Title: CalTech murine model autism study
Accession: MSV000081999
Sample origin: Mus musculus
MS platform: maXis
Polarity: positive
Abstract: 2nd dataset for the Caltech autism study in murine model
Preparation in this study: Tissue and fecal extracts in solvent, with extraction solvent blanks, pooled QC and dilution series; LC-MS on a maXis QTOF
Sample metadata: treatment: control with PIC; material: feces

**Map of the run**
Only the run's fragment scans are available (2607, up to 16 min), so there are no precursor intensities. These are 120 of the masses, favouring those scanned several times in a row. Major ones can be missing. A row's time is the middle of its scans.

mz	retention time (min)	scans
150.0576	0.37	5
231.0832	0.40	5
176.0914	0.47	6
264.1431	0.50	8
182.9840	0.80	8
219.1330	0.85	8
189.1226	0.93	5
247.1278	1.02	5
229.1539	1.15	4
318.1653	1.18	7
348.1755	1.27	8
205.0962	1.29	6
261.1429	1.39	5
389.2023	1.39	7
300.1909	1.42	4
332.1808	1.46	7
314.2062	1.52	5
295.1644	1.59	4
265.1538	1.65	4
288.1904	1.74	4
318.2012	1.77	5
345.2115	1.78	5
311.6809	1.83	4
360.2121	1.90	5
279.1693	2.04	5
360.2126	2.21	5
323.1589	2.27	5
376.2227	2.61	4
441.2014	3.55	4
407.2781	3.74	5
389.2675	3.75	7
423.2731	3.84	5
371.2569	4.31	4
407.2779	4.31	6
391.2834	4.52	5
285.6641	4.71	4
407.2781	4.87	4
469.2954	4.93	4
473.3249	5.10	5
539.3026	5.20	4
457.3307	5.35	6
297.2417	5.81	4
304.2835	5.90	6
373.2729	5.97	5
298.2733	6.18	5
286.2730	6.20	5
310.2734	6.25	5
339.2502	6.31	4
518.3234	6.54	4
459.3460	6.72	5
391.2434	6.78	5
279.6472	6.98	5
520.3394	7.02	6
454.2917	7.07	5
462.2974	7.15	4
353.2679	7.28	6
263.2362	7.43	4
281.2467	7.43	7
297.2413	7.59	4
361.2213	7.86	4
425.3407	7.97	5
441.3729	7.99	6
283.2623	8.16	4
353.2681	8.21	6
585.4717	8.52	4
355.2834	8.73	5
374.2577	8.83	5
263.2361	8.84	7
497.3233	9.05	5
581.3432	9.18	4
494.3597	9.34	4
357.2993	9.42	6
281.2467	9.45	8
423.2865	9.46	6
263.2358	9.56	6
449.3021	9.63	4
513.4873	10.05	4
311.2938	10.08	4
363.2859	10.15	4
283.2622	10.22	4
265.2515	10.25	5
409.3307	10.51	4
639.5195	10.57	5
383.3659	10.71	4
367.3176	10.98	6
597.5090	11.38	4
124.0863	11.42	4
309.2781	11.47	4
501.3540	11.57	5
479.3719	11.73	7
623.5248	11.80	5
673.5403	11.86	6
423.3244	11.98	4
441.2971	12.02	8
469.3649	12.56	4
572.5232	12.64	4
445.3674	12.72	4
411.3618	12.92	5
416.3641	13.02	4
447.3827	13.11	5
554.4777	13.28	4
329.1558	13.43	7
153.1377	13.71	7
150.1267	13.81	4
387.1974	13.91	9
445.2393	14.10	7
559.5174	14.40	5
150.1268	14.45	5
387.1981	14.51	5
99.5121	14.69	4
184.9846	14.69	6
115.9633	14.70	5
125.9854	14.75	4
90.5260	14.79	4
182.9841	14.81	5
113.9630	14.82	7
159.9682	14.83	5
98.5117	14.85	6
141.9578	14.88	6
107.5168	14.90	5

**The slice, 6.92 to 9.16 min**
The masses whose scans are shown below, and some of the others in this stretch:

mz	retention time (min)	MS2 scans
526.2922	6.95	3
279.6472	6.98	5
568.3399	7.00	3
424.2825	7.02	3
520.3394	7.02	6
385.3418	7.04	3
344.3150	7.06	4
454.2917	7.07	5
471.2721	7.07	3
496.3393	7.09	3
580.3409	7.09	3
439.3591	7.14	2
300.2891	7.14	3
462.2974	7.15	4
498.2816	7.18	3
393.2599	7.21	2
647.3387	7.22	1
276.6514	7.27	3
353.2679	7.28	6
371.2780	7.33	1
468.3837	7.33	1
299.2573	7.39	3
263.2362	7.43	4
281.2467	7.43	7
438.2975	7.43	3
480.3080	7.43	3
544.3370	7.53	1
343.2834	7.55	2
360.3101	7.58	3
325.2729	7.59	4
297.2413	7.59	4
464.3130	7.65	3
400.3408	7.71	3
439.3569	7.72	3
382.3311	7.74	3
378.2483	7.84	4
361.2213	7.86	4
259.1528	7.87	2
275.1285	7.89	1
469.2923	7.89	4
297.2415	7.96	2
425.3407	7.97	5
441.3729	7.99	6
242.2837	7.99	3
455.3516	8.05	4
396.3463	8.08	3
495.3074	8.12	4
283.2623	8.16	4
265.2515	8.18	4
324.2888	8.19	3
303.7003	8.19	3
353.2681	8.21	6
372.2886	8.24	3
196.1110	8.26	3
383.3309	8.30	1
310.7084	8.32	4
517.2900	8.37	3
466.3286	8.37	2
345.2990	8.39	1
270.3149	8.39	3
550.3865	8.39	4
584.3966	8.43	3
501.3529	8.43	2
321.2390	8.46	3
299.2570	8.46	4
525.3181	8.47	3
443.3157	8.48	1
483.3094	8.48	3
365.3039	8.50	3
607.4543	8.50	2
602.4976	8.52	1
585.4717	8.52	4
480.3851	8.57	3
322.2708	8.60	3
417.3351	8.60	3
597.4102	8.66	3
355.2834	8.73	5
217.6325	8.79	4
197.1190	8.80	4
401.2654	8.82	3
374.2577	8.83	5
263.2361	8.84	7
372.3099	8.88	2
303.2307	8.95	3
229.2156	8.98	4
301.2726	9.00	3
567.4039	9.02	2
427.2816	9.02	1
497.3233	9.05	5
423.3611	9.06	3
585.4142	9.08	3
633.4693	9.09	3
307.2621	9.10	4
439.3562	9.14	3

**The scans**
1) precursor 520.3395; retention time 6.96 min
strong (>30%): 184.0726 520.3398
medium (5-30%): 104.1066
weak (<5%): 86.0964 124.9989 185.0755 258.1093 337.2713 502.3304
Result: Fragments are those of a lysophosphatidylcholine. Mass fits LPC 18:2, C26H50NO7P, as [M+H]+.
Annotated peaks: 104.1066 C5H14NO+; 124.9989 C2H6O4P+; 184.0726 C5H15NO4P+; 520.3398 C26H51NO7P+ precursor

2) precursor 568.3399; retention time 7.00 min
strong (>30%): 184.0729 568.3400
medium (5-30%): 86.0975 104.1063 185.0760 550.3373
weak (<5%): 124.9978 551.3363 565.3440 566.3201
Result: Level 3: LPC 22:6 | C30H50NO7P | [M+H]+.
Annotated peaks: 104.1063 C5H14NO+; 184.0729 C5H15NO4P+; 568.3400 C30H51NO7P+ precursor

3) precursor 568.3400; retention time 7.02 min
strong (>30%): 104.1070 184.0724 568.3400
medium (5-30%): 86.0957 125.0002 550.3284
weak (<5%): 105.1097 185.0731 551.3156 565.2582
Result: Fragments are those of a lysophosphatidylcholine. Mass fits LPC 22:6, C30H50NO7P, as [M+H]+.
Annotated peaks: 86.0957 C5H12N+; 104.1070 C5H14NO+; 125.0002 C2H6O4P+; 184.0724 C5H15NO4P+; 550.3284 C30H49NO6P+ loss of H2O; 568.3400 C30H51NO7P+ precursor

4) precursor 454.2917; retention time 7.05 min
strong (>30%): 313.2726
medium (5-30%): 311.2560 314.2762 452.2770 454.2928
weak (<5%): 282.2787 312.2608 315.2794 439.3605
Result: LPE 16:0, C21H44NO7P, [M+H]+; lysophosphatidylethanolamine by its class-specific fragments.
Annotated peaks: 311.2560 C19H35O3+; 313.2726 C19H37O3+; 454.2928 C21H45NO7P+ precursor

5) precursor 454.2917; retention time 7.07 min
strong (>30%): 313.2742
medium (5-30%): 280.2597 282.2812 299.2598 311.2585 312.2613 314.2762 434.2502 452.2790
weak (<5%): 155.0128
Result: Lipid: LPE 16:0 (C21H44NO7P, [M+H]+).

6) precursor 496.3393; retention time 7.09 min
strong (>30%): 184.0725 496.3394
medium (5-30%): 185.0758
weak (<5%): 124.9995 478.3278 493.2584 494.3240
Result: Ion formula C24H51NO7P+; adduct and structure open. Likely class: Glycerophospholipids.
Annotated peaks: 124.9995 C2H6O4P+; 184.0725 C5H15NO4P+; 496.3394 C24H51NO7P+ precursor

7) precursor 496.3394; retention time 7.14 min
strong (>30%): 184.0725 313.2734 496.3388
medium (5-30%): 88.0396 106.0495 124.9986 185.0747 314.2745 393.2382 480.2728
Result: Ion formula C24H51NO7P+; adduct and structure open.
Annotated peaks: 88.0396 C3H6NO2+; 106.0495 C3H8NO3+; 124.9986 C2H6O4P+; 184.0725 C5H15NO4P+; 313.2734 C19H37O3+; 393.2382 C19H38O6P+; 496.3388 C24H51NO7P+ precursor

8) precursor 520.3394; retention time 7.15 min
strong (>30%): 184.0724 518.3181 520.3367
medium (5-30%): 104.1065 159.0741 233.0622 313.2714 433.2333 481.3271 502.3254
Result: [M+H]+ of LPC 18:2, C26H50NO7P (rule-based lipid annotation).
Annotated peaks: 104.1065 C5H14NO+; 184.0724 C5H15NO4P+; 313.2714 C19H37O3+; 433.2333 C21H38O7P+ loss of C5H13N; 481.3271 C24H50O7P+ loss of C2HN; 502.3254 C26H49NO6P+ loss of H2O; 520.3367 C26H51NO7P+ precursor

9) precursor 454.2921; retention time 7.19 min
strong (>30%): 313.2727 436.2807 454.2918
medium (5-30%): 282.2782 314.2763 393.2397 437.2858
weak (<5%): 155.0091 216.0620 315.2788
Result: [M+H]+ of LPE 16:0, C21H44NO7P (rule-based lipid annotation).
Annotated peaks: 216.0620 C5H15NO6P+; 282.2782 C18H36NO+; 313.2727 C19H37O3+; 393.2397 C19H38O6P+ loss of C2H7NO; 436.2807 C21H43NO6P+ loss of H2O; 454.2918 C21H45NO7P+ precursor

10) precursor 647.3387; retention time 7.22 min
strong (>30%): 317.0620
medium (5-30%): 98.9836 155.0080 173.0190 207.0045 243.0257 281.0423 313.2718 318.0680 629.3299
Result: Tentative formulas, best first: C34H48N4NaO7+, score 0.08.

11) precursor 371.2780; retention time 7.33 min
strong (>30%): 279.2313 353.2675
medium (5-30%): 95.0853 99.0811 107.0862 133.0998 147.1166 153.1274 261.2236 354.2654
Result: Ion formula C21H39O5+; adduct and structure open.
Annotated peaks: 95.0853 C7H11+; 133.0998 C10H13+; 147.1166 C11H15+; 153.1274 C10H17O+; 279.2313 C18H31O2+ loss of C3H8O3; 353.2675 C21H37O4+ loss of H2O

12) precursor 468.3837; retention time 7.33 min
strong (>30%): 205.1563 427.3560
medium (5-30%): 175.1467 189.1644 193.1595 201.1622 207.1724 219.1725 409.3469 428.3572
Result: Tentative composition C31H50NO2+. Another ion of the same compound would help confirm this.
Annotated peaks: 175.1467 C13H19+; 201.1622 C15H21+; 207.1724 C14H23O+; 219.1725 C15H23O+; 427.3560 C29H47O2+ loss of C2H3N

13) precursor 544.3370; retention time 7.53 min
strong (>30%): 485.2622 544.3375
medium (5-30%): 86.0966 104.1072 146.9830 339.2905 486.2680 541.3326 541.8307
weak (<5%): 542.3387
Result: Ion C26H52NNaO7P+, likely [M+Na]+ of C26H52NO7P; structure open. Likely class: Glycerophospholipids.
Annotated peaks: 86.0966 C5H12N+; 104.1072 C5H14NO+; 146.9830 C4H4O4P+; 339.2905 C24H37N+•; 485.2622 C23H43NaO7P+ loss of C3H9N; 544.3375 C26H52NNaO7P+ precursor

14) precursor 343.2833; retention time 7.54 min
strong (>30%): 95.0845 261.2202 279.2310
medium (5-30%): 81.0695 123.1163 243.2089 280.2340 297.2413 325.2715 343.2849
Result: Ion formula C20H39O4+; adduct and structure open. Likely class: Fatty Acyls.
Annotated peaks: 81.0695 C6H9+; 95.0845 C7H11+; 123.1163 C9H15+; 243.2089 C18H27+; 261.2202 C18H29O+; 279.2310 C18H31O2+; 297.2413 C18H33O3+ loss of C2H6O; 325.2715 C20H37O3+ loss of H2O; 343.2849 C20H39O4+ precursor

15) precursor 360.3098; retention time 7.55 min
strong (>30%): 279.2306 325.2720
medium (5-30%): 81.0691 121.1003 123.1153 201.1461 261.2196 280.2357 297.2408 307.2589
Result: Ion C20H42NO4+, likely [M+NH4]+ of C20H38O4; structure open.
Annotated peaks: 81.0691 C6H9+; 121.1003 C9H13+; 123.1153 C9H15+; 261.2196 C18H29O+; 279.2306 C18H31O2+; 297.2408 C18H33O3+; 325.2720 C20H37O3+ loss of H2O + NH3

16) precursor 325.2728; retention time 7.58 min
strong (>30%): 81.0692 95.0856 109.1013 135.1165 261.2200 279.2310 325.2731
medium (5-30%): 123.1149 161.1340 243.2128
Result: Elutes with scan 15, and together they fit one molecule, C20H38O4, as [M+NH4]+ there and [M+H-H2O]+ here. The ion is then C20H37O3+.
Annotated peaks: 81.0692 C6H9+; 95.0856 C7H11+; 109.1013 C8H13+; 135.1165 C10H15+; 261.2200 C18H29O+; 279.2310 C18H31O2+ loss of C2H6O; 325.2731 C20H37O3+ precursor

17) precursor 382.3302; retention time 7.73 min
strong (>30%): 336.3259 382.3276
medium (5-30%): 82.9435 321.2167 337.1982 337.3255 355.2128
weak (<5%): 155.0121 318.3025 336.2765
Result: Ion formula C23H44NO3+; adduct and structure open.
Annotated peaks: 336.3259 C22H42NO+ loss of CH2O2; 382.3276 C23H44NO3+ precursor

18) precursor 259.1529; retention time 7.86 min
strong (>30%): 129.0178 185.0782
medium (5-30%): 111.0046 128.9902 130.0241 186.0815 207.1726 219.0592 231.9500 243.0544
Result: Tentative composition C13H23O5+.
Annotated peaks: 129.0178 C5H5O4+

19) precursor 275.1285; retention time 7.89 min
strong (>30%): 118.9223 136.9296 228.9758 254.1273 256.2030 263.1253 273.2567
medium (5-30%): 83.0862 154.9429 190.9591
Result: No confident match or formula.

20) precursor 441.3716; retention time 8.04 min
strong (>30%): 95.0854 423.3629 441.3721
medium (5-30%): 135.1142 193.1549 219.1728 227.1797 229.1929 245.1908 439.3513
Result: Ion formula C30H49O2+; adduct and structure open.

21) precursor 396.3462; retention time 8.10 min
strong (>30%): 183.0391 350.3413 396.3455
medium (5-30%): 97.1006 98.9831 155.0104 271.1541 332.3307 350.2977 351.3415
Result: Ion C24H46NO3+, likely [M+H]+ of C24H45NO3; structure open.

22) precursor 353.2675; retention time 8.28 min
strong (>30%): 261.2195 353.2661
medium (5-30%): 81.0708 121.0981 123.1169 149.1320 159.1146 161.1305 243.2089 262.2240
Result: Ion formula C21H37O4+; adduct and structure open.
Annotated peaks: 123.1169 C9H15+; 149.1320 C11H17+; 243.2089 C18H27+; 261.2195 C18H29O+ loss of C3H8O3; 353.2661 C21H37O4+ precursor

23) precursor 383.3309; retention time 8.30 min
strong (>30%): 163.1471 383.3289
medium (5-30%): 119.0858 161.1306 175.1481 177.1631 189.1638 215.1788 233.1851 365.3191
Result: Ion formula C27H43O+; adduct and structure open.
Annotated peaks: 119.0858 C9H11+; 163.1471 C12H19+; 175.1481 C13H19+; 177.1631 C13H21+; 189.1638 C14H21+; 215.1788 C16H23+; 365.3191 C27H41+ loss of H2O; 383.3289 C27H43O+ precursor

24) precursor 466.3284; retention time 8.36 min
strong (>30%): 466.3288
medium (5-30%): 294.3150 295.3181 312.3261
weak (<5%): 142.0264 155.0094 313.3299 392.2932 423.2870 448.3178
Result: Ion formula C23H49NO6P+; adduct and structure open.
Annotated peaks: 142.0264 C2H9NO4P+; 155.0094 C3H8O5P+; 294.3150 C20H40N+; 448.3178 C23H47NO5P+ loss of H2O; 466.3288 C23H49NO6P+ precursor

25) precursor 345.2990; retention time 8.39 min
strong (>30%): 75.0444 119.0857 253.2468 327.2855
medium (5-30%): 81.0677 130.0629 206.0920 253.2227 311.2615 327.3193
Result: Tentative composition C20H41O4+. Much of the strong signal is not assigned to this ion.

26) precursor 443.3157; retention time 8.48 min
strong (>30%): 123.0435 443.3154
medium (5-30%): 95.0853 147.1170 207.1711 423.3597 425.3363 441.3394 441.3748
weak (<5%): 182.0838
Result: Small ions: 123.0435 C7H7O2+, 95.0853 C7H11+.

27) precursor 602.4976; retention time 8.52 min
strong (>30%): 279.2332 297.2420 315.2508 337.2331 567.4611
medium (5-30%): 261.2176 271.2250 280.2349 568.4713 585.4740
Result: Ion formula C34H68NO7+; adduct and structure open. Another ion of the same compound would help confirm this.

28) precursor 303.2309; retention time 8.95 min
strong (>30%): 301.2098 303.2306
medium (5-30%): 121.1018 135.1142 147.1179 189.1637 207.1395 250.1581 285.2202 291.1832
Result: Ion formula C20H31O2+; adduct and structure open.

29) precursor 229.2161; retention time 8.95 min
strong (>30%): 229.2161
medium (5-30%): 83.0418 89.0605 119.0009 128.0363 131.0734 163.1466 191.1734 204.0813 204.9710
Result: Tentative composition C14H29O2+. A better scan would help confirm this.

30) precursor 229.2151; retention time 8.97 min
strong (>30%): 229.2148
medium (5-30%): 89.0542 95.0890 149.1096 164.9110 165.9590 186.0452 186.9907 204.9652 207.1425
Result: Ion formula C14H29O2+; adduct and structure open. A better scan would help confirm this.

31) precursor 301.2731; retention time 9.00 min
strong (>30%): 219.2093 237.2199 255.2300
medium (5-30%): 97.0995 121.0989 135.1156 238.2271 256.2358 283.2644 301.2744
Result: Ion formula C18H37O3+; adduct and structure open. A better scan would help confirm this.
Chance of each structure for C18H36O3 [M+H]+: 7-hydroxyoctadecanoic acid, CCCCCCCCCCCC(O)CCCCCC(=O)O, p=0.04; 10(S)-Hydroxyoctadecanoic acid, CCCCCCCCC(O)CCCCCCCCC(=O)O, p=0.03; 9-methoxy-heptadecanoic acid, CCCCCCCCC(CCCCCCCC(=O)O)OC, p=0.03; none of these, p=0.90
Annotated peaks: 135.1156 C10H15+; 219.2093 C16H27+; 237.2199 C16H29O+; 255.2300 C16H31O2+ loss of C2H6O; 301.2744 C18H37O3+ precursor

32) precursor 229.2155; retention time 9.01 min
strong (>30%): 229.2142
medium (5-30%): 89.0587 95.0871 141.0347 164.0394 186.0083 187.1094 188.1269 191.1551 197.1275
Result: Tentative composition C14H29O2+.

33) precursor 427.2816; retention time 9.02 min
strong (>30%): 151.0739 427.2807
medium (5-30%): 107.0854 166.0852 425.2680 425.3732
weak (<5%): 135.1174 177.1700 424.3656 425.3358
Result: Small ions: 107.0854 C8H11+.

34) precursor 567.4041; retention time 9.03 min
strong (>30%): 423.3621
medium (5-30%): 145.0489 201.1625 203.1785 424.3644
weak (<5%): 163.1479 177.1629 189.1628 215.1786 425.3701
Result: Tentative composition C36H55O5+. Likely class: Prenol lipids.
Chance of each structure for C36H56O6 [M+H-H2O]+: CC1=C(O)C(=O)CC(OC2CC(C)(C)CC3C4=CCC5C6(C)CCC(O)C(C)(CO)C6CCC5(C)C4(C)CCC23C)O1, p=0.14; none of these, p=0.86
Annotated peaks: 145.0489 C6H9O4+; 177.1629 C13H21+; 201.1625 C15H21+; 203.1785 C15H23+; 423.3621 C30H47O+

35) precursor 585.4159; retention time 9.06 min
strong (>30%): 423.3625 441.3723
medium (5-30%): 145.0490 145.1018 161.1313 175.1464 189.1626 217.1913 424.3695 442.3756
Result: Tentative composition C36H57O6+.
Annotated peaks: 145.0490 C6H9O4+; 161.1313 C12H17+; 175.1464 C13H19+; 189.1626 C14H21+; 424.3695 C30H48O+•; 441.3723 C30H49O2+

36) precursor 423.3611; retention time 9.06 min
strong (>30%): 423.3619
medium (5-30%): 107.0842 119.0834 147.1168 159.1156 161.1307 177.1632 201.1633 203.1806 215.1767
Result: Ion formula C30H47O+; adduct and structure open.

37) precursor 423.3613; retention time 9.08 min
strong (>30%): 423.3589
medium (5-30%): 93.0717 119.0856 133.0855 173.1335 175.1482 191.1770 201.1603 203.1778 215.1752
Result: Tentative composition C30H47O+.

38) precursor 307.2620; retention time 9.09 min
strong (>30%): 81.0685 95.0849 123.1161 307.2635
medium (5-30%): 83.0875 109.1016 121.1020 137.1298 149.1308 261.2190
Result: Losses from the precursor: C2H6O to 261.2190. Small ions: 123.1161 C9H15+, 95.0849 C7H11+.

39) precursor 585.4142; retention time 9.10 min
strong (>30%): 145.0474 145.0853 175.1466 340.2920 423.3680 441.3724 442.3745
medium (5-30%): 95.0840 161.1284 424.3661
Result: Tentative composition C36H57O6+. A better scan would help confirm this.

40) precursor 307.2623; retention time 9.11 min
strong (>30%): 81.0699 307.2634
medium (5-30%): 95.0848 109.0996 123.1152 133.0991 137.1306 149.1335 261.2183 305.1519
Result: Probably FA 18:3 ethyl ester, C20H34O2, as [M+H]+.

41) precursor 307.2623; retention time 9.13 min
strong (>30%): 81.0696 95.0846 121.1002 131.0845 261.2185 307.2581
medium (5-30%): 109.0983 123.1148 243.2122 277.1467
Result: Small ions: 121.1002 C9H13+, 95.0846 C7H11+, 81.0696 C6H9+.

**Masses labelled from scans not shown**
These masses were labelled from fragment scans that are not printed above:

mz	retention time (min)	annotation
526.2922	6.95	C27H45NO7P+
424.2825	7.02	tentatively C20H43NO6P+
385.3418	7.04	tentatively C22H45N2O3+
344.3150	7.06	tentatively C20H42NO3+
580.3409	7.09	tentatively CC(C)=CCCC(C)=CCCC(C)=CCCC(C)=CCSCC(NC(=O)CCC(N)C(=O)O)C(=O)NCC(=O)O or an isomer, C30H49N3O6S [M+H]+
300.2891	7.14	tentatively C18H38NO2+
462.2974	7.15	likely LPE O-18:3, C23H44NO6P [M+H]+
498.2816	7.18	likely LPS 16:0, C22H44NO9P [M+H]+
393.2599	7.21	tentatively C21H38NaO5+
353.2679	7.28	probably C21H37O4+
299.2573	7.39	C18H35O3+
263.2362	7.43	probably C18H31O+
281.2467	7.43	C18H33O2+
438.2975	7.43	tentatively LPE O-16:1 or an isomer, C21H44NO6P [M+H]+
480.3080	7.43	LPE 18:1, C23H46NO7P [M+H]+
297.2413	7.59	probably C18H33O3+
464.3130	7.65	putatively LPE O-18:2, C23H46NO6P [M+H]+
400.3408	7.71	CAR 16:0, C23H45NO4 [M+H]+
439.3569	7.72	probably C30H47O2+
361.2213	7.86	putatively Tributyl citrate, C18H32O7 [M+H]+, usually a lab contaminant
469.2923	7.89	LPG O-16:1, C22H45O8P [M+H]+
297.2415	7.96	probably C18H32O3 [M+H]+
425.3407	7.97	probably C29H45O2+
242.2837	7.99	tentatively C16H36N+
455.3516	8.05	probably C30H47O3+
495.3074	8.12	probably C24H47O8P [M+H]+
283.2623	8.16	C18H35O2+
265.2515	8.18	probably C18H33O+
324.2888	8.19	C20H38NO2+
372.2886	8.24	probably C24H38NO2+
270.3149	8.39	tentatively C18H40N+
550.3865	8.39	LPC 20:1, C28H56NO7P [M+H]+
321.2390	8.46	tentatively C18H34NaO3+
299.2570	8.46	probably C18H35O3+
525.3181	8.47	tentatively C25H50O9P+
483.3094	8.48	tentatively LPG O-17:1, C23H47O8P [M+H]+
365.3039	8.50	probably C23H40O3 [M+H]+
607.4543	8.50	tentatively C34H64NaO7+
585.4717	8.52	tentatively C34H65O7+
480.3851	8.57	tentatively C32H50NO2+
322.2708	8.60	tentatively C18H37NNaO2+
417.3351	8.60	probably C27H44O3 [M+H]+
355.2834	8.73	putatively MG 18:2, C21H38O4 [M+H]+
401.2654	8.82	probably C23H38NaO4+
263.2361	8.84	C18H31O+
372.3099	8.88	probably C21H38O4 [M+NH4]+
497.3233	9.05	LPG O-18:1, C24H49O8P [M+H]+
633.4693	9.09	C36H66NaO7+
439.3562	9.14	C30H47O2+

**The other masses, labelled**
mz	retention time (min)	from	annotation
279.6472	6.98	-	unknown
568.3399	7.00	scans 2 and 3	LPC 22:6, C30H50NO7P [M+H]+
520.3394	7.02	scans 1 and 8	LPC 18:2, C26H50NO7P [M+H]+
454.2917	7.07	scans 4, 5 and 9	LPE 16:0, C21H44NO7P [M+H]+
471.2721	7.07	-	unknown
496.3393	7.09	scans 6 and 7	C24H51NO7P+
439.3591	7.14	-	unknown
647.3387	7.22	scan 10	unknown
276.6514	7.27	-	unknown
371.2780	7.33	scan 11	C21H39O5+
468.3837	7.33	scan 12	tentatively C31H50NO2+
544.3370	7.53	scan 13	probably C26H52NO7P [M+Na]+
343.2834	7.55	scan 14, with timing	probably [M+H]+ of the molecule that gives 360.3101 (C20H38O4)
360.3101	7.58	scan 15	probably C20H38O4 [M+NH4]+
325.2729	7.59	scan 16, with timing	probably [M+H-H2O]+ of the molecule that gives 360.3101 (C20H38O4)
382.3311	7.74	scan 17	C23H44NO3+
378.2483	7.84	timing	probably [M+NH4]+ of the molecule that gives 361.2213 (putatively Tributyl citrate), usually a lab contaminant
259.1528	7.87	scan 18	tentatively C13H23O5+
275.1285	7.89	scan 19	unknown
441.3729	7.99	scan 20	probably C30H49O2+
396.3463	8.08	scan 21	probably C24H45NO3 [M+H]+
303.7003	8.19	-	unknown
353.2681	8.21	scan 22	C21H37O4+
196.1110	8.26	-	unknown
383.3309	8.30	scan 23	C27H43O+
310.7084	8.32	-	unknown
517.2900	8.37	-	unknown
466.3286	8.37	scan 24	C23H49NO6P+
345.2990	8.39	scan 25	tentatively C20H41O4+ (the spectrum may be mixed)
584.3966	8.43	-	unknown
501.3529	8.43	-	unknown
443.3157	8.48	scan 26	unknown
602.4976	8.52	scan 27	probably C34H68NO7+
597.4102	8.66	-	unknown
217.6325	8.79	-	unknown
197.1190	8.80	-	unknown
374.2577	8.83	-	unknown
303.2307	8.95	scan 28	probably C20H31O2+
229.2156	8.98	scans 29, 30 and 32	tentatively C14H29O2+
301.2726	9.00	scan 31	probably C18H37O3+
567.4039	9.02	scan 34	tentatively C36H55O5+
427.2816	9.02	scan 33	unknown
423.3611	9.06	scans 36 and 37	probably C30H47O+
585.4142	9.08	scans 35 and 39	tentatively C36H57O6+
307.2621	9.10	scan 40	likely FA 18:3 ethyl ester, C20H34O2 [M+H]+

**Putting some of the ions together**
- At 7.58 min, 3 masses probably come from one molecule, C20H38O4: 360.3101 [M+NH4]+, 343.2834 [M+H]+ and 325.2729 [M+H-H2O]+.
- At 7.86 min, 2 masses probably come from one molecule, putatively Tributyl citrate (C18H32O7), usually a lab contaminant: 361.2213 [M+H]+ and 378.2483 [M+NH4]+.